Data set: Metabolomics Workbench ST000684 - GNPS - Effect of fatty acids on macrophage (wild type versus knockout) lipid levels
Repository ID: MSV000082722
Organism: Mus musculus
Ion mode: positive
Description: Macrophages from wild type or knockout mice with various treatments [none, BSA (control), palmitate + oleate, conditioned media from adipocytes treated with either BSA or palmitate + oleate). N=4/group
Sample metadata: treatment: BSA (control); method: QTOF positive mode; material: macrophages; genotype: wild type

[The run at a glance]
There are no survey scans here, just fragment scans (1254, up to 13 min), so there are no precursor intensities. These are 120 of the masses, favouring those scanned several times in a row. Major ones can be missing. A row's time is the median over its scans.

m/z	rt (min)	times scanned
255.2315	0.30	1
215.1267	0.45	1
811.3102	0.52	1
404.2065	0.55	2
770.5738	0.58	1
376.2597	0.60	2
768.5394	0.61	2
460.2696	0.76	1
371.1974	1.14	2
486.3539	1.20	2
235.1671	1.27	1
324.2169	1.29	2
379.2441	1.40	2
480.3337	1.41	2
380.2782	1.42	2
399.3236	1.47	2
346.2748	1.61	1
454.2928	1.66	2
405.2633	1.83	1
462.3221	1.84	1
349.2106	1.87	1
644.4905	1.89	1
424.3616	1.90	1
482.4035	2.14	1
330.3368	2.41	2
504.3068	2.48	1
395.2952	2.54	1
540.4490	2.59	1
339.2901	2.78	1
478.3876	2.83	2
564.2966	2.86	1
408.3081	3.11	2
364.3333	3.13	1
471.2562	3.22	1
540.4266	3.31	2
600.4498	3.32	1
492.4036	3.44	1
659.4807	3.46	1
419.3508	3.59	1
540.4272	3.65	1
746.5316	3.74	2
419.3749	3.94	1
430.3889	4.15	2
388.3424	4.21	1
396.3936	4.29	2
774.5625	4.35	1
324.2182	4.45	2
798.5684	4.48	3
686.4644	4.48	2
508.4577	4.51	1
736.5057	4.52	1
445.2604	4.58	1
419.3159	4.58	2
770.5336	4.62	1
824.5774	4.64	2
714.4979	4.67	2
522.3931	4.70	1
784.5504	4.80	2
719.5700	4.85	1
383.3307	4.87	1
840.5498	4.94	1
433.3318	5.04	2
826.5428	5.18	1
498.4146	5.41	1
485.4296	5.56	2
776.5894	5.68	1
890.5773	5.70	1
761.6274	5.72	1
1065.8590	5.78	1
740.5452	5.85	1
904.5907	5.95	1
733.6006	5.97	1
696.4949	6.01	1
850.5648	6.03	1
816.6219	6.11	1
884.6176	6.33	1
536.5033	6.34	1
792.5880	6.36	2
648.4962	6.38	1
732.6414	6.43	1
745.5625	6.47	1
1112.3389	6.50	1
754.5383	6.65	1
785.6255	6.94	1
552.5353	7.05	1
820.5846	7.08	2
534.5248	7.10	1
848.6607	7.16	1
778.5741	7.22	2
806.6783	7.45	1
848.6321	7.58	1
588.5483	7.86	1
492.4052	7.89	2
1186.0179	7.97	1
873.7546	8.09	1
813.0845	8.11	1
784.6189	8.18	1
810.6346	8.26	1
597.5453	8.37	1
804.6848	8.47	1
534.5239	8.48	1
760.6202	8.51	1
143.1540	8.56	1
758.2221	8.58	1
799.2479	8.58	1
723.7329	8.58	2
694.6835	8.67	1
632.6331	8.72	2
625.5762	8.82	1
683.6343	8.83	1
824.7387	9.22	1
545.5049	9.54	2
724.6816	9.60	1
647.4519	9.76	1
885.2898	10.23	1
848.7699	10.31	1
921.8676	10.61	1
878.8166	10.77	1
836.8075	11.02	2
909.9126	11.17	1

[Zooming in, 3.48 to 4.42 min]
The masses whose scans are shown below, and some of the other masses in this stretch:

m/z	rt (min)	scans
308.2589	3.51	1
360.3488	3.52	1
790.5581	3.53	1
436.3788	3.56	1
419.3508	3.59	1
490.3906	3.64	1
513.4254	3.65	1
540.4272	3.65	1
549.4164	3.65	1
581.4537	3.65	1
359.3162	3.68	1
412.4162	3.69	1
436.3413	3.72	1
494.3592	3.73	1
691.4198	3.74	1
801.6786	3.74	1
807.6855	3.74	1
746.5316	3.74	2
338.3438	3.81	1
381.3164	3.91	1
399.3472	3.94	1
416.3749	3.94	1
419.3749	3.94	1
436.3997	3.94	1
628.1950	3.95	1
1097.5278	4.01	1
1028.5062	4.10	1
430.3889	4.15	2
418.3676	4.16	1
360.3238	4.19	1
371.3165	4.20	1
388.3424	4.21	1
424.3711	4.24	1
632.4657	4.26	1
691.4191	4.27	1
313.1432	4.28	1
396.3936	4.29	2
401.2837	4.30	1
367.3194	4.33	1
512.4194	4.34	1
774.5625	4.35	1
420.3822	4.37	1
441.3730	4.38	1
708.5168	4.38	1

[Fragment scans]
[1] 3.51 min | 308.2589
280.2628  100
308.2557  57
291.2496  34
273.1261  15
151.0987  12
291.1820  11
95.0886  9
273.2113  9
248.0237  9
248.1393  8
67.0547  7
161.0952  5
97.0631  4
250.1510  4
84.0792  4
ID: Composition C19H34NO2+; not identified further.
Candidates for C19H30O2 [M+NH4]+, with the chance of each:
Dihydrotestosterone, CC12CCC3C(CCC4CC(=O)CCC43C)C1CCC2O 0.26
androst-5-en-3beta,17beta-diol, CC12CCC(O)CC1=CCC1C2CCC2(C)C(O)CCC12 0.04
not listed 0.70
Peak formulas, by exact mass:
308.2557: C19H34NO2+ precursor
280.2628: C18H34NO+
161.0952: C11H13O+
151.0987: C9H13NO+•
67.0547: C5H7+

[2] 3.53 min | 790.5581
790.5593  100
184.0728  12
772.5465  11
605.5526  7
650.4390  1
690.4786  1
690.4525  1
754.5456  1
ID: Level 3: PS 36:1 | C42H80NO10P | [M+H]+.
Peak formulas, by exact mass:
790.5593: C42H81NO10P+ precursor
772.5465: C42H79NO9P+
650.4390: C33H65NO9P+
605.5526: C39H73O4+

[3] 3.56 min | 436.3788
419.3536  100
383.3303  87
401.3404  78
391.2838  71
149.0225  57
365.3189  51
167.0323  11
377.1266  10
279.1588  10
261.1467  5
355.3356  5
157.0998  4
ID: C27H46O3, [M+NH4]+: cholestan-6-oxo-3,5-diol (LMST01010126) or an isomer (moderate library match). CC(C)CCCC(C)C1CCC2C3CC(=O)C4(O)CC(O)CCC4(C)C3CCC12C. (Steroids and steroid derivatives).
Peak formulas, by exact mass:
419.3536: C27H47O3+
401.3404: C27H45O2+
383.3303: C27H43O+
365.3189: C27H41+
355.3356: C26H43+

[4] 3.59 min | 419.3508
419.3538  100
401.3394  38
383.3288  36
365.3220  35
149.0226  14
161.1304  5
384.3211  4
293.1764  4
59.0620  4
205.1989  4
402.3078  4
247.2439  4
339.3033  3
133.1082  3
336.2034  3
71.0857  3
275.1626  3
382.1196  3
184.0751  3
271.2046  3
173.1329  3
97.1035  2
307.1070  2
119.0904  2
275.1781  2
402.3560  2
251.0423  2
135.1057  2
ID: Appears at about the same time as scan 3, and together they fit one molecule, C27H46O3, as [M+NH4]+ there and [M+H]+ here. The ion is then C27H47O3+.
Candidates for C27H46O3 [M+H]+, with the chance of each:
cholestan-6-oxo-3,5-diol (LMST01010126), CC(C)CCCC(C)C1CCC2C3CC(=O)C4(O)CC(O)CCC4(C)C3CCC12C 0.21
7alpha,25-dihydroxycholesterol, CC(CCCC(C)(C)O)C1CCC2C3C(O)C=C4CC(O)CCC4(C)C3CCC12C 0.08
CC(C)CCCC(C)C1CCC2C3CC(O)C4(O)C(=O)CCCC4(C)C3CCC12C 0.04
CC(C)CCCC(C)C1CC=C2C3C(O)C(O)C4CC(O)CCC4(C)C3CCC21C 0.03
not listed 0.64
Peak formulas, by exact mass:
419.3538: C27H47O3+ precursor
401.3394: C27H45O2+
383.3288: C27H43O+
365.3220: C27H41+
339.3033: C25H39+
173.1329: C13H17+
71.0857: C5H11+

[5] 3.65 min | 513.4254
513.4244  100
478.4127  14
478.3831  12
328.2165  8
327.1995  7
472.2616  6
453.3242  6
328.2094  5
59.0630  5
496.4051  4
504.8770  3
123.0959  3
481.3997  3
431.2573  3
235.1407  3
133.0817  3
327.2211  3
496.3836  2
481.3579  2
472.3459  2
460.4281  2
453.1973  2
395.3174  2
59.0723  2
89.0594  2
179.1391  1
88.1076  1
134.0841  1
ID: Precursor loses CH4O to 481.3997. Fragments with one fitting formula: 89.0594 C4H9O2+.

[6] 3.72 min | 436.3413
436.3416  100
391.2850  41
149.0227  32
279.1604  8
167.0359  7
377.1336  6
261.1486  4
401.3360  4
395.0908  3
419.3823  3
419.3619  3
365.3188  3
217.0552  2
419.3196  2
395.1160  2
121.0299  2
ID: Ion C26H46NO4+, likely [M+NH4]+ of C26H42O4; structure open. Likely class: Benzene and substituted derivatives.
Peak formulas, by exact mass:
436.3416: C26H46NO4+ precursor
391.2850: C24H39O4+
279.1604: C16H23O4+
149.0227: C8H5O3+

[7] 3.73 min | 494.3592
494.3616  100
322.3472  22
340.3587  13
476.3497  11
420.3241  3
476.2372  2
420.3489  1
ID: [M+H]+ of LPE O-20:1, C25H52NO6P.
Peak formulas, by exact mass:
494.3616: C25H53NO6P+ precursor
476.3497: C25H51NO5P+
420.3241: C22H47NO4P+
340.3587: C22H46NO+
322.3472: C22H44N+

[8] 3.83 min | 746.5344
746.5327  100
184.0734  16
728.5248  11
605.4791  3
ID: Tentatively the lipid PC 32:2;O (C40H76NO9P, [M+H]+).
Peak formulas, by exact mass:
746.5327: C40H77NO9P+ precursor
728.5248: C40H75NO8P+
605.4791: C37H65O6+
184.0734: C5H15NO4P+

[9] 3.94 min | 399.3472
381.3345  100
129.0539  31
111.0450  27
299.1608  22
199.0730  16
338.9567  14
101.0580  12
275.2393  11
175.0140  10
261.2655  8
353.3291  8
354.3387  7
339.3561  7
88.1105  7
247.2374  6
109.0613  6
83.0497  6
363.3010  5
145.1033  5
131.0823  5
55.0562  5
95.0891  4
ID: Ion C24H47O4+, likely [M+H]+ of C24H46O4; structure open. Likely class: Fatty Acyls.
Candidates for C24H46O4 [M+H]+, with the chance of each:
6-octadecoxy-6-oxohexanoic acid, CCCCCCCCCCCCCCCCCCOC(=O)CCCCC(=O)O 0.18
6-(16-methylheptadecoxy)-6-oxohexanoic acid, CC(C)CCCCCCCCCCCCCCCOC(=O)CCCCC(=O)O 0.11
bis(7-methyloctyl) hexanedioate, CC(C)CCCCCCOC(=O)CCCCC(=O)OCCCCCCC(C)C 0.04
not listed 0.67
Peak formulas, by exact mass:
381.3345: C24H45O3+
129.0539: C6H9O3+
111.0450: C6H7O2+
83.0497: C5H7O+

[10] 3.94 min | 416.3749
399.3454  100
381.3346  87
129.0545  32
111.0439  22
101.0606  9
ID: Comes out with scan 9, and together they fit one molecule, C24H46O4, as [M+H]+ there and [M+NH4]+ here. So this ion is probably C24H50NO4+.
Peak formulas, by exact mass:
399.3454: C24H47O4+
381.3346: C24H45O3+
129.0545: C6H9O3+
111.0439: C6H7O2+
101.0606: C5H9O2+

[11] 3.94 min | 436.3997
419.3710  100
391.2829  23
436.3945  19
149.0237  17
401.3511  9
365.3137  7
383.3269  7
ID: Ion C24H54NO5+, likely [M+NH4]+ of C24H50O5; structure open. Likely class: Glycerolipids.
Candidates for C24H50O5 [M+NH4]+, with the chance of each:
CC(C)CCCCCCCCCCCCCCCOCC(O)COCC(O)CO 0.27
3-(2-hydroxy-3-octadecoxypropoxy)propane-1,2-diol, CCCCCCCCCCCCCCCCCCOCC(O)COCC(O)CO 0.26
CCCCCCC(C)CCCCCCCCCCOCC(O)COCC(O)CO 0.05
CC(C)CCCCCCCCCCCCCCCOC(CO)COCC(O)CO 0.04
2-[2-[2-(2-hexadecoxyethoxy)ethoxy]ethoxy]ethanol, CCCCCCCCCCCCCCCCOCCOCCOCCOCCO 0.03
not listed 0.35
Peak formulas, by exact mass:
436.3945: C24H54NO5+ precursor
419.3710: C24H51O5+

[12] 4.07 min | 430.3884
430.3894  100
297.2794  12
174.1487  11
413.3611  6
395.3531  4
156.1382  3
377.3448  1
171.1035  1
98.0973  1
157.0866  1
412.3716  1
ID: Composition C25H52NO4+; not identified further. Likely class: Fatty Acyls.
Peak formulas, by exact mass:
430.3894: C25H52NO4+ precursor
413.3611: C25H49O4+
395.3531: C25H47O3+
297.2794: C19H37O2+
174.1487: C9H20NO2+
157.0866: C8H13O3+
156.1382: C9H18NO+
98.0973: C6H12N+

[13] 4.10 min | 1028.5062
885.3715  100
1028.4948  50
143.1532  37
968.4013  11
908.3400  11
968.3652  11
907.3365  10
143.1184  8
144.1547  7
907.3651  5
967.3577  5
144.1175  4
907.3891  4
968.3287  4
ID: Fragments with one fitting formula: 143.1532 C8H19N2+, 143.1184 C7H15N2O+.

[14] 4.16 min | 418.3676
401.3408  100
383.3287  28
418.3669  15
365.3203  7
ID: Composition C27H48NO2+; not identified further. Likely class: Steroids and steroid derivatives.
Peak formulas, by exact mass:
418.3669: C27H48NO2+ precursor
401.3408: C27H45O2+
383.3287: C27H43O+
365.3203: C27H41+

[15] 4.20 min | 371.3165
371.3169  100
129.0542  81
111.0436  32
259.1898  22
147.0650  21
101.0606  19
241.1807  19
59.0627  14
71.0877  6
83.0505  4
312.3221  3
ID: Composition C22H43O4+; not identified further. Likely class: Fatty Acyls.
Peak formulas, by exact mass:
371.3169: C22H43O4+ precursor
259.1898: C14H27O4+
241.1807: C14H25O3+
147.0650: C6H11O4+
129.0542: C6H9O3+
111.0436: C6H7O2+
101.0606: C5H9O2+

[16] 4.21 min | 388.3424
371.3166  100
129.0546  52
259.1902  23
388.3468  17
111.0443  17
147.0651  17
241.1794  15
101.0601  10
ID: Composition C22H46NO4+; not identified further. Likely class: Fatty Acyls.
Peak formulas, by exact mass:
371.3166: C22H43O4+
259.1902: C14H27O4+
147.0651: C6H11O4+
129.0546: C6H9O3+
111.0443: C6H7O2+
101.0601: C5H9O2+

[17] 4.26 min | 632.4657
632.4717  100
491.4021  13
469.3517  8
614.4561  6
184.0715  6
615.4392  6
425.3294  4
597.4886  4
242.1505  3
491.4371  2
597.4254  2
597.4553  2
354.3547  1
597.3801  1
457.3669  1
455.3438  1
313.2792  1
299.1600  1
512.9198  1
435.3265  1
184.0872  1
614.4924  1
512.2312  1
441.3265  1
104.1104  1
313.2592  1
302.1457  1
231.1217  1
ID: Precursor loses NH3 to 615.4392, H2O to 614.4561, H2O + NH3 to 597.4254. Candidate ion formulas, none certain: C33H66N3O6S+ 0.18.

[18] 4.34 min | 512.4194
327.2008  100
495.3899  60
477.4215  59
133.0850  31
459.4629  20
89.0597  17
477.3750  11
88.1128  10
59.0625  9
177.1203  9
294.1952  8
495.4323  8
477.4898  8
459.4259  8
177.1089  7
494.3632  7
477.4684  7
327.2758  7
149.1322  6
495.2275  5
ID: Ion C26H58NO8+, likely [M+NH4]+ of C26H54O8; structure open. A better scan would help confirm this.
Candidates for C26H54O8 [M+NH4]+, with the chance of each:
Dodecylheptaglycol, CCCCCCCCCCCCOCCOCCOCCOCCOCCOCCOCCO 0.13
CCCCCCCCCCC(C)OCCOCCOCCOCCOCCOCCOCCO (in silico) 0.05
CCCCCCCC(CCCC)OCCOCCOCCOCCOCCOCCOCCO 0.04
not listed 0.78
Peak formulas, by exact mass:
495.3899: C26H55O8+
477.3750: C26H53O7+
327.2008: C14H31O8+
149.1322: C11H17+
133.0850: C6H13O3+
89.0597: C4H9O2+

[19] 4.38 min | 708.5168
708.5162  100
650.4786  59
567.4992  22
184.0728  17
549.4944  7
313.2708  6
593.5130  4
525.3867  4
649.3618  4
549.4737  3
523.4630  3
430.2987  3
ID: Ion formula probably C37H75NO9P+.
Peak formulas, by exact mass:
708.5162: C37H75NO9P+ precursor
650.4786: C34H69NO8P+
567.4992: C35H67O5+
184.0728: C5H15NO4P+

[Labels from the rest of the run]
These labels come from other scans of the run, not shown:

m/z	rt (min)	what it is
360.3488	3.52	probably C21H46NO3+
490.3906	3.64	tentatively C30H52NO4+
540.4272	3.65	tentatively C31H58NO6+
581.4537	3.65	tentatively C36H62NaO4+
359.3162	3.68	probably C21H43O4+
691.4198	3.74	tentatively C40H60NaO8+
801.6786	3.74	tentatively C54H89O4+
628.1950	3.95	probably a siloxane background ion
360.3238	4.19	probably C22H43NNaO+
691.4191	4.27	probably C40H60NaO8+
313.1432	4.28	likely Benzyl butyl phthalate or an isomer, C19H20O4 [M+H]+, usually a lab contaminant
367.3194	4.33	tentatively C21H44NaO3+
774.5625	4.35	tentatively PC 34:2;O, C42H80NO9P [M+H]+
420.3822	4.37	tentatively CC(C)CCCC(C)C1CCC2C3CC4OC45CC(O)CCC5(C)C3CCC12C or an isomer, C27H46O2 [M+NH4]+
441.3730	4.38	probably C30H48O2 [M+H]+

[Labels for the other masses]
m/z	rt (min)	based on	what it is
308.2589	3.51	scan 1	C19H34NO2+
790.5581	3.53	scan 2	PS 36:1, C42H80NO10P [M+H]+
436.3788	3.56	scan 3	tentatively cholestan-6-oxo-3,5-diol (LMST01010126) or an isomer, C27H46O3 [M+NH4]+
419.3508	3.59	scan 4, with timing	probably [M+H]+ of the molecule that gives 436.3788 (tentatively cholestan-6-oxo-3,5-diol (LMST01010126) or an isomer)
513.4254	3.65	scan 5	unlabelled
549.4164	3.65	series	likely an ethoxylated polymer, in a series with steps of C2H4O
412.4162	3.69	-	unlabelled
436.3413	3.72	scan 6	probably C26H42O4 [M+NH4]+
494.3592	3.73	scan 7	LPE O-20:1, C25H52NO6P [M+H]+
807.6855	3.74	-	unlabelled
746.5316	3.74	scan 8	tentatively PC 32:2;O, C40H76NO9P [M+H]+
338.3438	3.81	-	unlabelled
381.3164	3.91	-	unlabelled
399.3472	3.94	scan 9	probably C24H46O4 [M+H]+
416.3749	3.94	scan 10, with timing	probably [M+NH4]+ of the molecule that gives 399.3472 (C24H46O4)
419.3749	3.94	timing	probably [M+H]+ of the molecule that gives 436.3997 (C24H50O5)
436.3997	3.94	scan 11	probably C24H50O5 [M+NH4]+
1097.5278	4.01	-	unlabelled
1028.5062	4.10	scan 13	unlabelled
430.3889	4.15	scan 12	C25H52NO4+
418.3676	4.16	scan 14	C27H48NO2+
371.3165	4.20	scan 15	C22H43O4+
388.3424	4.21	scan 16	C22H46NO4+
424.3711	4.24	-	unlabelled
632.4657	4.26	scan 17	unlabelled
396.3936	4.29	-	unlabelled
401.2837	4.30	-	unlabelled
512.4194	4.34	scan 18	probably C26H54O8 [M+NH4]+
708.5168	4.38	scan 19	tentatively C37H75NO9P+

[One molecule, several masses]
- At 3.56 min, 2 masses probably come from one molecule, tentatively cholestan-6-oxo-3,5-diol (LMST01010126) or an isomer (C27H46O3): 436.3788 [M+NH4]+ and 419.3508 [M+H]+.
- At 3.94 min, 2 masses probably come from one molecule, C24H46O4: 399.3472 [M+H]+ and 416.3749 [M+NH4]+.
- At 3.94 min, 2 masses probably come from one molecule, C24H50O5: 436.3997 [M+NH4]+ and 419.3749 [M+H]+.